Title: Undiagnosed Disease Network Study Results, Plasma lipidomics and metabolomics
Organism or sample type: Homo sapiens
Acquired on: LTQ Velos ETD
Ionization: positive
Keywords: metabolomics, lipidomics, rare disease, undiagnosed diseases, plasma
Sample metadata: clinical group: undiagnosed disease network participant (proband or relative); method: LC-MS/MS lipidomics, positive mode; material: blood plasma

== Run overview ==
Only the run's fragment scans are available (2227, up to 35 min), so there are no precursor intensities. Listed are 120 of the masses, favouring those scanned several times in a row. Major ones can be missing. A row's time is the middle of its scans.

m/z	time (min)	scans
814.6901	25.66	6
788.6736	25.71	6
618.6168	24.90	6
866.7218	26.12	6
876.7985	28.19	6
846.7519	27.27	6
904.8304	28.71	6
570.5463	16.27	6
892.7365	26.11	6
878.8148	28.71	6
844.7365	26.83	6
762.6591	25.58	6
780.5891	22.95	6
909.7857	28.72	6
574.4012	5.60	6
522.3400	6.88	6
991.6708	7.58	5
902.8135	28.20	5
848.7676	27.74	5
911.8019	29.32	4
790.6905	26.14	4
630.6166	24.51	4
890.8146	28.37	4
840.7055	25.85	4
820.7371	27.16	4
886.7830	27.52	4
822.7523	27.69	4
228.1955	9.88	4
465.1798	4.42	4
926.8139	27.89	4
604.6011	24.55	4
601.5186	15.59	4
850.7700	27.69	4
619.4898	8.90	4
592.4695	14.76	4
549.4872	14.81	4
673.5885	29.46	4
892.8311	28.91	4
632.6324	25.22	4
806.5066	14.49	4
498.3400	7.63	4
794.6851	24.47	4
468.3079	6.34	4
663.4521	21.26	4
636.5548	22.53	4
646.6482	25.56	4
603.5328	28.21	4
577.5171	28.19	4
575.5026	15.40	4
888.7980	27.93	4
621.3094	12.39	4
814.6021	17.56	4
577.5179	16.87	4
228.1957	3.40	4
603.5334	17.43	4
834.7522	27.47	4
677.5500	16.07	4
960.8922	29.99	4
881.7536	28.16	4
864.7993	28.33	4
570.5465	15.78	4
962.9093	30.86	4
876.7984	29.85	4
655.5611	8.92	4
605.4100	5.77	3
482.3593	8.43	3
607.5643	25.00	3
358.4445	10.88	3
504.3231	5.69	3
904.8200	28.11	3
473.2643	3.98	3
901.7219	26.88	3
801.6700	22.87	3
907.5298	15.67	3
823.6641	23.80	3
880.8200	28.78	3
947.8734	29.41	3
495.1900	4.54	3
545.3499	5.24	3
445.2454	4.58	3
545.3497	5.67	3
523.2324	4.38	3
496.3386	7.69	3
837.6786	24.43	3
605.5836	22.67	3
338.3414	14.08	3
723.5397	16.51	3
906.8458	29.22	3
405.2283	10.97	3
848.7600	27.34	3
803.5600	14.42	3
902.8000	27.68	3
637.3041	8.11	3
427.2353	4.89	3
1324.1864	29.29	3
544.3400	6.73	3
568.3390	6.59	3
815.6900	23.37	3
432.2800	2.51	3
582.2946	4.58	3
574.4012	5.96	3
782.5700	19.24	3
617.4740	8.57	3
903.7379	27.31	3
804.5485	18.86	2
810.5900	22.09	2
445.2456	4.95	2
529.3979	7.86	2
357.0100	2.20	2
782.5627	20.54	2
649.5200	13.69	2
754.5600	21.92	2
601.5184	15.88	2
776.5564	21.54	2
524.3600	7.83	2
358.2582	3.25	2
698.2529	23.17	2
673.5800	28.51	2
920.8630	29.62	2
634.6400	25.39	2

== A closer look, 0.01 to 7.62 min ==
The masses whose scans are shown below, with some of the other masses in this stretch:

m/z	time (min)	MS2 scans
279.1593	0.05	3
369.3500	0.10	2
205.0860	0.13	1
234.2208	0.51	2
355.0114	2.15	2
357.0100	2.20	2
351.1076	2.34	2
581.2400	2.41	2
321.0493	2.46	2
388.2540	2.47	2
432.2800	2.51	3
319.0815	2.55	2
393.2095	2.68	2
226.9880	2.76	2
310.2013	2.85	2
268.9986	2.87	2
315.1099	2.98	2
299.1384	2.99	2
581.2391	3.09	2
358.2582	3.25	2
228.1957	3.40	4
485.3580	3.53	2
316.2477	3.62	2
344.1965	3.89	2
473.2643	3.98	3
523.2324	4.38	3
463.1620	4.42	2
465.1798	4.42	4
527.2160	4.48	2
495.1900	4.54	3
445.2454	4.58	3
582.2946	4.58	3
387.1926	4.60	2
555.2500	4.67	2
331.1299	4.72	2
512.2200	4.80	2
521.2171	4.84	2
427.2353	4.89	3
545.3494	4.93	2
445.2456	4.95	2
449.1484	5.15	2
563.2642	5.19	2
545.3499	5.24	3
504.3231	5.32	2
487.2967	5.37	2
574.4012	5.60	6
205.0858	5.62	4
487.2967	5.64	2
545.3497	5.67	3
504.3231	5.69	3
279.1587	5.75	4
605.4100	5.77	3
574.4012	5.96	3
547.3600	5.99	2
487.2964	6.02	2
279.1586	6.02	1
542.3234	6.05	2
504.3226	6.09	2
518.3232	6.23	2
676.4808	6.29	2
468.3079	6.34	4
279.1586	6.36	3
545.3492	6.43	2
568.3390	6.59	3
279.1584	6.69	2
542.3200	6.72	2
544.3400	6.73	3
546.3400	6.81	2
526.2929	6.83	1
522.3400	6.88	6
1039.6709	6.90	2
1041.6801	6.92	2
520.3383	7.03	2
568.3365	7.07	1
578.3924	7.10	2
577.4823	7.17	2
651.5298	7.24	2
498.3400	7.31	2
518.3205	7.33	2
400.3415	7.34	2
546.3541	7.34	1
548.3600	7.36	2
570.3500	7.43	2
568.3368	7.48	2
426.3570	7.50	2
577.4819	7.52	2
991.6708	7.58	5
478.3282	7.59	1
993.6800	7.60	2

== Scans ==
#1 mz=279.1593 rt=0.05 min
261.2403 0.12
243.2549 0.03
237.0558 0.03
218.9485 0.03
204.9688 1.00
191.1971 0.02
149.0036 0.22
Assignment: Ion formula probably C16H23O4+. This scan alone may not settle the call. Much of the strong signal is not assigned to this ion.

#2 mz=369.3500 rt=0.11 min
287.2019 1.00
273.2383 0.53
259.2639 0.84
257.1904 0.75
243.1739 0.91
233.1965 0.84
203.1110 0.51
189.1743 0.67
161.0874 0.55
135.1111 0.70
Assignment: Ion formula C27H45+; adduct and structure open. This scan alone may not settle the call. Much of the strong signal is not assigned to this ion.

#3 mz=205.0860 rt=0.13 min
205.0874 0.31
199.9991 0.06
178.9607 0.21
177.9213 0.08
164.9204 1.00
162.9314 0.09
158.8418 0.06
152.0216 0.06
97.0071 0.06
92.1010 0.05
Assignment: Reads as inorganic or metal-containing ion. Confidence 0.80.

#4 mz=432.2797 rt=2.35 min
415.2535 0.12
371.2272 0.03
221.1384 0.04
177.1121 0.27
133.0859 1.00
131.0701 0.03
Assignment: Best structure, with high confidence: Nonaethylene glycol, OCCOCCOCCOCCOCCOCCOCCOCCOCCO (C18H38O10, [M+NH4]+). Confidence 0.92. Class: Organooxygen compounds.
Candidates for C18H38O10 [M+NH4]+, with the chance of each: Nonaethylene glycol, OCCOCCOCCOCCOCCOCCOCCOCCOCCO 0.92; something else 0.08
Peak formulas, by exact mass: 133.0859 C6H13O3+ from *CCOCCOCCO; 177.1121 C8H17O4+ from *CCOCCOCCOCCO; 221.1384 C10H21O5+ from *CCOCCOCCOCCOCCO; 415.2535 C18H39O10+ (NH3 lost)

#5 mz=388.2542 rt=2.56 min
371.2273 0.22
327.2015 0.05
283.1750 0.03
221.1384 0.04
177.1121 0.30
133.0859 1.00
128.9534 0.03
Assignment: Best structure, with high confidence: Octaethylene glycol, OCCOCCOCCOCCOCCOCCOCCOCCO (C16H34O9, [M+NH4]+). Confidence 0.92. Class: Organooxygen compounds.
Candidates for C16H34O9 [M+NH4]+, with the chance of each: Octaethylene glycol, OCCOCCOCCOCCOCCOCCOCCOCCO 0.92; something else 0.08
Peak formulas, by exact mass: 133.0859 C6H13O3+ from *CCOCCOCCO; 177.1121 C8H17O4+ from *CCOCCOCCOCCO; 327.2015 C14H31O8+ from *OCCOCCOCCOCCOCCOCCOCCO; 371.2273 C16H35O9+ (NH3 lost)

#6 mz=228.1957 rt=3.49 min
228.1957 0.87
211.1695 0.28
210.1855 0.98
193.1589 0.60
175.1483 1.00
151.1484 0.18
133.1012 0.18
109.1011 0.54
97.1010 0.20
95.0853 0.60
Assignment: Ion formula C13H26NO2+; adduct and structure open. Confidence 1.00. Class: Fatty Acyls.
Peak formulas, by exact mass: 95.0853 C7H11+; 97.1010 C7H13+; 109.1011 C8H13+; 133.1012 C10H13+; 151.1484 C11H19+ (C2H7NO2 lost); 175.1483 C13H19+ (2 H2O + NH3 lost); 193.1589 C13H21O+ (H2O + NH3 lost); 210.1855 C13H24NO+ (H2O lost); 211.1695 C13H23O2+ (NH3 lost); 228.1957 C13H26NO2+ precursor

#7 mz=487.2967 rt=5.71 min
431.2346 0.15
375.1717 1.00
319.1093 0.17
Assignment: Tentatively CC(C)(C)c1cc2c(c(C(C)(C)C)c1)OP(=O)(O)Oc1c(cc(C(C)(C)C)cc1C(C)(C)C)C2 (C29H43O4P, [M+H]+). Confidence 0.54. Class: Organic phosphoric acids and derivatives.
Candidates for C29H43O4P [M+H]+, with the chance of each: CC(C)(C)c1cc2c(c(C(C)(C)C)c1)OP(=O)(O)Oc1c(cc(C(C)(C)C)cc1C(C)(C)C)C2 0.54; CC(C)(C)c1ccc2c(C(C)(C)C)c1Cc1c(C(C)(C)C)ccc(c1C(C)(C)C)OP(=O)(O)O2 0.04; COP1(=O)Oc2c(cc(C(C)(C)C)cc2C(C)(C)C)-c2cc(C(C)(C)C)cc(C(C)(C)C)c2O1 0.04; CC(C)(C)c1cc2c(c(C(C)(C)C)c1)Cc1c(cc(C(C)(C)C)cc1C(C)(C)C)OP(=O)(O)O2 0.04; something else 0.34
Peak formulas, by exact mass: 319.1093 C17H20O4P+; 375.1717 C21H28O4P+; 431.2346 C25H36O4P+ (C4H8 lost)

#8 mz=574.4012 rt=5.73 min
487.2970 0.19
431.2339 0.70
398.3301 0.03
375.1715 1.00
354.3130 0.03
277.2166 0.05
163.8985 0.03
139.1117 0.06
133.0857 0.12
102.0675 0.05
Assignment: Ranked ion formulas (unconfirmed): C34H57NO4P+ 0.84. If C34H57NO4P+: fragment formulas: 487.2970 C29H44O4P+, 431.2339 C25H36O4P+, 375.1715 C21H28O4P+, 139.1117 C9H15O+. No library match.

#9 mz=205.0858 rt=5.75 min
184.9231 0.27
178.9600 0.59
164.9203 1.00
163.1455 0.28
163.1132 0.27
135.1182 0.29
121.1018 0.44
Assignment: Ion formula probably C12H13O3+. This scan alone may not settle the call.

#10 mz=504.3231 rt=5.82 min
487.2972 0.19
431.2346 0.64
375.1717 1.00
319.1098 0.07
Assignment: Elutes with scan 7, and the two masses fit one molecule, C29H43O4P, as [M+H]+ there and [M+NH4]+ here. The ion is then C29H47NO4P+.
Candidates for C29H43O4P [M+NH4]+, with the chance of each: CC(C)(C)c1cc2c(c(C(C)(C)C)c1)OP(=O)(O)Oc1c(cc(C(C)(C)C)cc1C(C)(C)C)C2 0.47; something else 0.53
Peak formulas, by exact mass: 319.1098 C17H20O4P+; 375.1717 C21H28O4P+; 431.2346 C25H36O4P+ (C4H11N lost); 487.2972 C29H44O4P+ (NH3 lost)

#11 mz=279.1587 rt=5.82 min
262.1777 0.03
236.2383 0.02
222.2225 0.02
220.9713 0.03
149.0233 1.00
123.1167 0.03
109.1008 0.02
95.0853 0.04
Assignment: [M+H]+ of C16H22O4; a weak lead is Dibutyl phthalate, CCCCOC(=O)c1ccccc1C(=O)OCCCC or something close to it. Confidence 0.52. Class: Benzene and substituted derivatives.
Peak formulas, by exact mass: 149.0233 C8H5O3+

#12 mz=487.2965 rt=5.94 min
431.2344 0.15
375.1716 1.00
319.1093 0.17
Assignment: Tentatively CC(C)(C)c1cc2c(c(C(C)(C)C)c1)OP(=O)(O)Oc1c(cc(C(C)(C)C)cc1C(C)(C)C)C2 (C29H43O4P, [M+H]+). Confidence 0.53. Class: Organic phosphoric acids and derivatives.
Candidates for C29H43O4P [M+H]+, with the chance of each: CC(C)(C)c1cc2c(c(C(C)(C)C)c1)OP(=O)(O)Oc1c(cc(C(C)(C)C)cc1C(C)(C)C)C2 0.53; CC(C)(C)c1ccc2c(C(C)(C)C)c1Cc1c(C(C)(C)C)ccc(c1C(C)(C)C)OP(=O)(O)O2 0.04; COP1(=O)Oc2c(cc(C(C)(C)C)cc2C(C)(C)C)-c2cc(C(C)(C)C)cc(C(C)(C)C)c2O1 0.04; CC(C)(C)c1cc2c(c(C(C)(C)C)c1)Cc1c(cc(C(C)(C)C)cc1C(C)(C)C)OP(=O)(O)O2 0.04; something else 0.35
Peak formulas, by exact mass: 319.1093 C17H20O4P+; 375.1716 C21H28O4P+; 431.2344 C25H36O4P+ (C4H8 lost)

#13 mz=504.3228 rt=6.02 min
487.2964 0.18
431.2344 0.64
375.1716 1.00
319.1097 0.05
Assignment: Elutes with scan 12, and together they fit one molecule, C29H43O4P, as [M+H]+ there and [M+NH4]+ here. The ion is then C29H47NO4P+.
Candidates for C29H43O4P [M+NH4]+, with the chance of each: CC(C)(C)c1cc2c(c(C(C)(C)C)c1)OP(=O)(O)Oc1c(cc(C(C)(C)C)cc1C(C)(C)C)C2 0.47; something else 0.53
Peak formulas, by exact mass: 319.1097 C17H20O4P+; 375.1716 C21H28O4P+; 431.2344 C25H36O4P+ (C4H11N lost); 487.2964 C29H44O4P+ (NH3 lost)

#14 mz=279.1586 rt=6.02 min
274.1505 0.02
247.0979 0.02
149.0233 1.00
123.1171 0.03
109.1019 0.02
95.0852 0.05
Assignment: [M+H]+ of C16H22O4; a weak lead is Dibutyl phthalate, CCCCOC(=O)c1ccccc1C(=O)OCCCC or something close to it. Confidence 0.52. Class: Benzene and substituted derivatives.
Peak formulas, by exact mass: 95.0852 C7H11+; 149.0233 C8H5O3+

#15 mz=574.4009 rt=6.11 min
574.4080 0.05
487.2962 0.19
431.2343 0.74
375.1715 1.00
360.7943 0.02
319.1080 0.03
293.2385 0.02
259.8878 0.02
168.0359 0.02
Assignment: Ranked ion formulas (unconfirmed): C34H57NO4P+ 0.34. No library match.

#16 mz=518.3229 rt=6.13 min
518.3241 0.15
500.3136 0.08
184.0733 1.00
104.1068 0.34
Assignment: Fragments are those of a lysophosphatidylcholine. Mass fits LPC 18:3, C26H48NO7P, as [M+H]+.
Peak formulas, by exact mass: 104.1068 C5H14NO+; 184.0733 C5H15NO4P+; 500.3136 C26H47NO6P+ (H2O lost); 518.3241 C26H49NO7P+ precursor

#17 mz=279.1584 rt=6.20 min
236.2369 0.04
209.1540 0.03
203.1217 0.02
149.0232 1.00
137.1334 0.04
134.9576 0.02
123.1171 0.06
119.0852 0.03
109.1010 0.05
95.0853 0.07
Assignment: C16H22O4, [M+H]+: Dibutyl phthalate or an isomer (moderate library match). CCCCOC(=O)c1ccccc1C(=O)OCCCC. Belongs to Benzene and substituted derivatives.
Peak formulas, by exact mass: 95.0853 C7H11+; 109.1010 C8H13+; 119.0852 C9H11+; 123.1171 C9H15+; 149.0232 C8H5O3+

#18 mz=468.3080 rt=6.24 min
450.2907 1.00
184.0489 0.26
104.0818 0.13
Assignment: Ion formula C22H47NO7P+; adduct and structure open. This scan alone may not settle the call.

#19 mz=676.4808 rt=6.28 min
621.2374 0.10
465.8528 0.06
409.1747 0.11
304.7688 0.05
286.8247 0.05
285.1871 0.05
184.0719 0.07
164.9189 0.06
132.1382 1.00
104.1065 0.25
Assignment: Low-mass fragments fit 132.1382 C7H18NO+, 104.1065 C5H14NO+. No confident formula. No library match.

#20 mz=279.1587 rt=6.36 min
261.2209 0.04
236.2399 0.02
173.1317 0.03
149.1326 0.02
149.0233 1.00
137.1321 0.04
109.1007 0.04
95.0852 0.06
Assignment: [M+H]+ of C16H22O4; a weak lead is Dibutyl phthalate, CCCCOC(=O)c1ccccc1C(=O)OCCCC or something close to it. Confidence 0.51.
Peak formulas, by exact mass: 95.0852 C7H11+; 109.1007 C8H13+; 137.1321 C10H17+; 149.0233 C8H5O3+

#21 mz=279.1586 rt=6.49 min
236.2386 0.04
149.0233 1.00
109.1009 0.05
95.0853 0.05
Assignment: [M+H]+ of C16H22O4; a weak lead is Dibutyl phthalate, CCCCOC(=O)c1ccccc1C(=O)OCCCC or something close to it. Confidence 0.52. Class: Benzene and substituted derivatives.
Peak formulas, by exact mass: 95.0853 C7H11+; 109.1009 C8H13+; 149.0233 C8H5O3+

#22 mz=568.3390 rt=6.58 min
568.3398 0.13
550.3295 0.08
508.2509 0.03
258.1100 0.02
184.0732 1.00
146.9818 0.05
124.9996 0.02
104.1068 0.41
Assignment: Probably LPC 22:6, C30H50NO7P, as [M+H]+. Confidence 0.83.
Peak formulas, by exact mass: 104.1068 C5H14NO+; 184.0732 C5H15NO4P+; 550.3295 C30H49NO6P+ (H2O lost); 568.3398 C30H51NO7P+ precursor

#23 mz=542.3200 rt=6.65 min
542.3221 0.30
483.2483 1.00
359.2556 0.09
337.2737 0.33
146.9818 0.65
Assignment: C26H50NNaO7P+; most likely C26H50NO7P as [M+Na]+. No structure assigned. Confidence 0.96. Class: Glycerophospholipids.
Peak formulas, by exact mass: 146.9818 C2H5NaO4P+; 337.2737 C21H37O3+; 359.2556 C21H36NaO3+; 483.2483 C23H41NaO7P+ (C3H9N lost); 542.3221 C26H50NNaO7P+ precursor

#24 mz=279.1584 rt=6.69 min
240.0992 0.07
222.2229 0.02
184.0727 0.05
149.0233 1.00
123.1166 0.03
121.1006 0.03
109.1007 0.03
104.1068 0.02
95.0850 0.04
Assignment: [M+H]+ of C16H22O4; a weak lead is Dibutyl phthalate, CCCCOC(=O)c1ccccc1C(=O)OCCCC or something close to it. Confidence 0.51. Class: Benzene and substituted derivatives.
Peak formulas, by exact mass: 95.0850 C7H11+; 149.0233 C8H5O3+

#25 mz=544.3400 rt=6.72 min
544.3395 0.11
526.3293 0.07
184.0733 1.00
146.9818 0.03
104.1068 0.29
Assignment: Probably LPC 20:4, C28H50NO7P, as [M+H]+. Confidence 0.74.
Peak formulas, by exact mass: 104.1068 C5H14NO+; 184.0733 C5H15NO4P+; 526.3293 C28H49NO6P+ (H2O lost); 544.3395 C28H51NO7P+ precursor

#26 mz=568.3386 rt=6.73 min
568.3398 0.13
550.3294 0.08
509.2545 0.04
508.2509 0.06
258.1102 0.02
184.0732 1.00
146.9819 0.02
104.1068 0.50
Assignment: Tentatively the lipid LPC 22:6 (C30H50NO7P, [M+H]+). Confidence 0.56.
Peak formulas, by exact mass: 104.1068 C5H14NO+; 184.0732 C5H15NO4P+; 550.3294 C30H49NO6P+ (H2O lost); 568.3398 C30H51NO7P+ precursor

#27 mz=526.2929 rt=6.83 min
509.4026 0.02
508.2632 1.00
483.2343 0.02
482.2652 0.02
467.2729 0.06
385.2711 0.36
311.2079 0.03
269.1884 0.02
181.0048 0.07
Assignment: lysophosphatidylethanolamine; LPE 22:6; C27H44NO7P; [M+H]+.
Peak formulas, by exact mass: 181.0048 C8H6O3P+

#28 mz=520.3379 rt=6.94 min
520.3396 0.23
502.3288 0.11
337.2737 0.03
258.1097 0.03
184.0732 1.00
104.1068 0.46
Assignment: Lipid: LPC 18:2 (C26H50NO7P, [M+H]+).
Peak formulas, by exact mass: 104.1068 C5H14NO+; 184.0732 C5H15NO4P+; 502.3288 C26H49NO6P+ (H2O lost); 520.3396 C26H51NO7P+ precursor

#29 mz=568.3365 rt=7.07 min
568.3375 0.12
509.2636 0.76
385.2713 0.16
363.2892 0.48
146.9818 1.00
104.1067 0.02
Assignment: Lipid LPC 20:3 (C28H52NO7P, [M+Na]+); chains and positions are not fixed. Confidence 0.94.
Peak formulas, by exact mass: 146.9818 C2H5NaO4P+; 363.2892 C23H39O3+; 509.2636 C25H43NaO7P+ (C3H9N lost); 568.3375 C28H52NNaO7P+ precursor

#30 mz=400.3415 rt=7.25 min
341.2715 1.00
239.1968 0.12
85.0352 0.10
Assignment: Ion formula C23H46NO4+; adduct and structure open.

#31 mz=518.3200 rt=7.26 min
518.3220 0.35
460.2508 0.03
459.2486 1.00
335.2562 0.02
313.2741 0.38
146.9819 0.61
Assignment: Tentatively the lipid LPC 16:0 (C24H50NO7P, [M+Na]+). Confidence 0.64.
Peak formulas, by exact mass: 146.9819 C2H5NaO4P+; 313.2741 C19H37O3+; 459.2486 C21H41NaO7P+ (C3H9N lost); 518.3220 C24H50NNaO7P+ precursor

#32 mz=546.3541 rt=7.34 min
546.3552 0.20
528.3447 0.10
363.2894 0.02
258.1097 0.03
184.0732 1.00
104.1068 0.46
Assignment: [M+H]+ of LPC 20:3, C28H52NO7P (rule-based lipid annotation).
Peak formulas, by exact mass: 104.1068 C5H14NO+; 184.0732 C5H15NO4P+; 528.3447 C28H51NO6P+ (H2O lost); 546.3552 C28H53NO7P+ precursor

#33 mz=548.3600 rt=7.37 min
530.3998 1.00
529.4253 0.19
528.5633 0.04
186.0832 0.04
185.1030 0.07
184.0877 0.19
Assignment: Ion formula probably C28H53NO7P+. The selected precursor is its M+2 isotope peak.

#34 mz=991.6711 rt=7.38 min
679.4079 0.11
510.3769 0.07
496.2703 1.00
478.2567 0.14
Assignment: Ion formula C48H101N2O14P2+; adduct and structure open. This scan alone may not settle the call. Confidence 0.94.
Peak formulas, by exact mass: 496.2703 C29H38NO6+; 510.3769 C29H52NO6+; 679.4079 C29H65N2O11P2+

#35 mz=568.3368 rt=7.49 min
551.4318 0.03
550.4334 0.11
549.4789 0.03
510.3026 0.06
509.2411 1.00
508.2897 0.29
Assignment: Ion formula C28H52NNaO7P+; adduct and structure open. This scan alone may not settle the call. Much of the strong signal is not assigned to this ion.

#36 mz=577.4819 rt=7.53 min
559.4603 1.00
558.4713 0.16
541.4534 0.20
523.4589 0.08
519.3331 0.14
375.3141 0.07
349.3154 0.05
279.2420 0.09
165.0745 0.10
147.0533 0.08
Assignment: Ion formula C36H65O5+; adduct and structure open. This scan alone may not settle the call. Much of the strong signal is not assigned to this ion.

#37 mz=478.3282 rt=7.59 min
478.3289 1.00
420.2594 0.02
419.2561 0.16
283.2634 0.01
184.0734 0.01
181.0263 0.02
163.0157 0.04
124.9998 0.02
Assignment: Ion formula C24H49NO6P+; adduct and structure open. Confidence 0.99.
Peak formulas, by exact mass: 124.9998 C2H6O4P+; 163.0157 C5H8O4P+; 181.0263 C5H10O5P+; 184.0734 C5H15NO4P+; 419.2561 C21H40O6P+ (C3H9N lost); 478.3289 C24H49NO6P+ precursor

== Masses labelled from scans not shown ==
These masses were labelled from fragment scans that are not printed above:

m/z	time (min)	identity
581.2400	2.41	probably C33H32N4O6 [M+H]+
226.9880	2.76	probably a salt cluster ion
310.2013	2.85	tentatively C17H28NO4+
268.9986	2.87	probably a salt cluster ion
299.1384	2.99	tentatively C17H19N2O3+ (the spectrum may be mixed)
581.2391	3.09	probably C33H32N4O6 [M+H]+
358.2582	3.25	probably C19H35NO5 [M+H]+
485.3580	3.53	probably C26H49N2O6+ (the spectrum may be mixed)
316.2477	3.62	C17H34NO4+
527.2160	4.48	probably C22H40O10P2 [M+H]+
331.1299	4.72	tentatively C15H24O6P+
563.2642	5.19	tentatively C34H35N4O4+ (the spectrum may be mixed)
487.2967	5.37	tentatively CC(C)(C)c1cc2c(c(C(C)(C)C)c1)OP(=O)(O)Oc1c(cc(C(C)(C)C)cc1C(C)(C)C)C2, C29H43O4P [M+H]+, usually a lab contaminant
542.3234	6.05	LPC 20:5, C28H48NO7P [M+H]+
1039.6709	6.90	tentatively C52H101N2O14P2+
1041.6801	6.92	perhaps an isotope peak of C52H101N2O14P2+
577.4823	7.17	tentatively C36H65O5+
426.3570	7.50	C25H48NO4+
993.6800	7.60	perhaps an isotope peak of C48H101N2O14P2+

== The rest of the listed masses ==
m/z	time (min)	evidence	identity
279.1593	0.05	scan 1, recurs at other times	tentatively C16H23O4+ (the spectrum may be mixed) (perhaps background, or a peak's tail)
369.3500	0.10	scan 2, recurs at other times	probably C27H45+ (the spectrum may be mixed) (perhaps background, or a peak's tail)
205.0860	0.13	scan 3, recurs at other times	probably an inorganic or metal-containing ion (perhaps background, or a peak's tail)
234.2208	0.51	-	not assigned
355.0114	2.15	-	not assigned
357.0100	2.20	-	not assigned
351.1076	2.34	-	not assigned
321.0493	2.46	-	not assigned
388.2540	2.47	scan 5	Octaethylene glycol, C16H34O9 [M+NH4]+, usually a lab contaminant
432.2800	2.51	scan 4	Nonaethylene glycol, C18H38O10 [M+NH4]+, usually a lab contaminant
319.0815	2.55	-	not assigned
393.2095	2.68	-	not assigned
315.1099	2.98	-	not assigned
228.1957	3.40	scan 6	C13H26NO2+
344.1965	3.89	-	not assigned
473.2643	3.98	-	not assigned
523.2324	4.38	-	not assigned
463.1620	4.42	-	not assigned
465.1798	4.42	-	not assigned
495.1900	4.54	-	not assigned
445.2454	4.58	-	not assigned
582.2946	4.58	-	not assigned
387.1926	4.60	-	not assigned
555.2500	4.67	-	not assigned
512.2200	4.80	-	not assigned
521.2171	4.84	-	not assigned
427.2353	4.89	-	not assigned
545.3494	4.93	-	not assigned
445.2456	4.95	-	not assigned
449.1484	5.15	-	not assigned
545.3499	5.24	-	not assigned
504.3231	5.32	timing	probably [M+NH4]+ of the molecule that gives 487.2967 (C29H43O4P), usually a lab contaminant
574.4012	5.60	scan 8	not assigned
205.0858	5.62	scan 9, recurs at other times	tentatively C12H13O3+ (perhaps background, or a peak's tail)
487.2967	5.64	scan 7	tentatively CC(C)(C)c1cc2c(c(C(C)(C)C)c1)OP(=O)(O)Oc1c(cc(C(C)(C)C)cc1C(C)(C)C)C2, C29H43O4P [M+H]+, usually a lab contaminant
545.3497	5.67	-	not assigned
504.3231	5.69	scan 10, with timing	probably [M+NH4]+ of the molecule that gives 487.2967 (C29H43O4P), usually a lab contaminant
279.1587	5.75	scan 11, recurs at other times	tentatively Dibutyl phthalate or an isomer, C16H22O4 [M+H]+, usually a lab contaminant (perhaps background, or a peak's tail)
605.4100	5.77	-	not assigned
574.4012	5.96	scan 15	not assigned
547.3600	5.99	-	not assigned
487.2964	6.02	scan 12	tentatively CC(C)(C)c1cc2c(c(C(C)(C)C)c1)OP(=O)(O)Oc1c(cc(C(C)(C)C)cc1C(C)(C)C)C2, C29H43O4P [M+H]+, usually a lab contaminant
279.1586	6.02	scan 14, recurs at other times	tentatively Dibutyl phthalate or an isomer, C16H22O4 [M+H]+, usually a lab contaminant (perhaps background, or a peak's tail)
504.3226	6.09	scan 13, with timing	probably [M+NH4]+ of the molecule that gives 487.2964 (C29H43O4P), usually a lab contaminant
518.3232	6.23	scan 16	LPC 18:3, C26H48NO7P [M+H]+
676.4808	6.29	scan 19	not assigned
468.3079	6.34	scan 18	probably C22H47NO7P+
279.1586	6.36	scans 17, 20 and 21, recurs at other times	tentatively Dibutyl phthalate or an isomer, C16H22O4 [M+H]+, usually a lab contaminant (perhaps background, or a peak's tail)
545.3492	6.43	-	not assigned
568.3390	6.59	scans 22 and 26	likely LPC 22:6, C30H50NO7P [M+H]+
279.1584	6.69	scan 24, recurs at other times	tentatively Dibutyl phthalate or an isomer, C16H22O4 [M+H]+, usually a lab contaminant (perhaps background, or a peak's tail)
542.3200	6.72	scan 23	probably C26H50NO7P [M+Na]+
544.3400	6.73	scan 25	likely LPC 20:4, C28H50NO7P [M+H]+
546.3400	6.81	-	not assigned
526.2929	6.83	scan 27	LPE 22:6, C27H44NO7P [M+H]+
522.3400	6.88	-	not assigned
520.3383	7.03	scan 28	LPC 18:2, C26H50NO7P [M+H]+
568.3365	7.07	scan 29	LPC 20:3, C28H52NO7P [M+Na]+
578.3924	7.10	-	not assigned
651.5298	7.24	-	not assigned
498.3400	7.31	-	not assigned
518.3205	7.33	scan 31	tentatively LPC 16:0, C24H50NO7P [M+Na]+
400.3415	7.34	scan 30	probably C23H46NO4+
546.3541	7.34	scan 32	LPC 20:3, C28H52NO7P [M+H]+
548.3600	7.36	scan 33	perhaps an isotope peak of C28H53NO7P+
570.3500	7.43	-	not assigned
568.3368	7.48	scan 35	probably C28H52NNaO7P+ (the spectrum may be mixed)
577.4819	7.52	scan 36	probably C36H65O5+ (the spectrum may be mixed)
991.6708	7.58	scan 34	probably C48H101N2O14P2+
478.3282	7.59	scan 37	C24H49NO6P+

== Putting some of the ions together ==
- At 5.37 min, 2 masses probably come from one molecule, tentatively CC(C)(C)c1cc2c(c(C(C)(C)C)c1)OP(=O)(O)Oc1c(cc(C(C)(C)C)cc1C(C)(C)C)C2 (C29H43O4P), usually a lab contaminant: 487.2967 [M+H]+ and 504.3231 [M+NH4]+.
- At 5.64 min, 2 masses probably come from one molecule, tentatively CC(C)(C)c1cc2c(c(C(C)(C)C)c1)OP(=O)(O)Oc1c(cc(C(C)(C)C)cc1C(C)(C)C)C2 (C29H43O4P), usually a lab contaminant: 487.2967 [M+H]+ and 504.3231 [M+NH4]+.
- At 6.02 min, 2 masses probably come from one molecule, tentatively CC(C)(C)c1cc2c(c(C(C)(C)C)c1)OP(=O)(O)Oc1c(cc(C(C)(C)C)cc1C(C)(C)C)C2 (C29H43O4P), usually a lab contaminant: 487.2964 [M+H]+ and 504.3226 [M+NH4]+.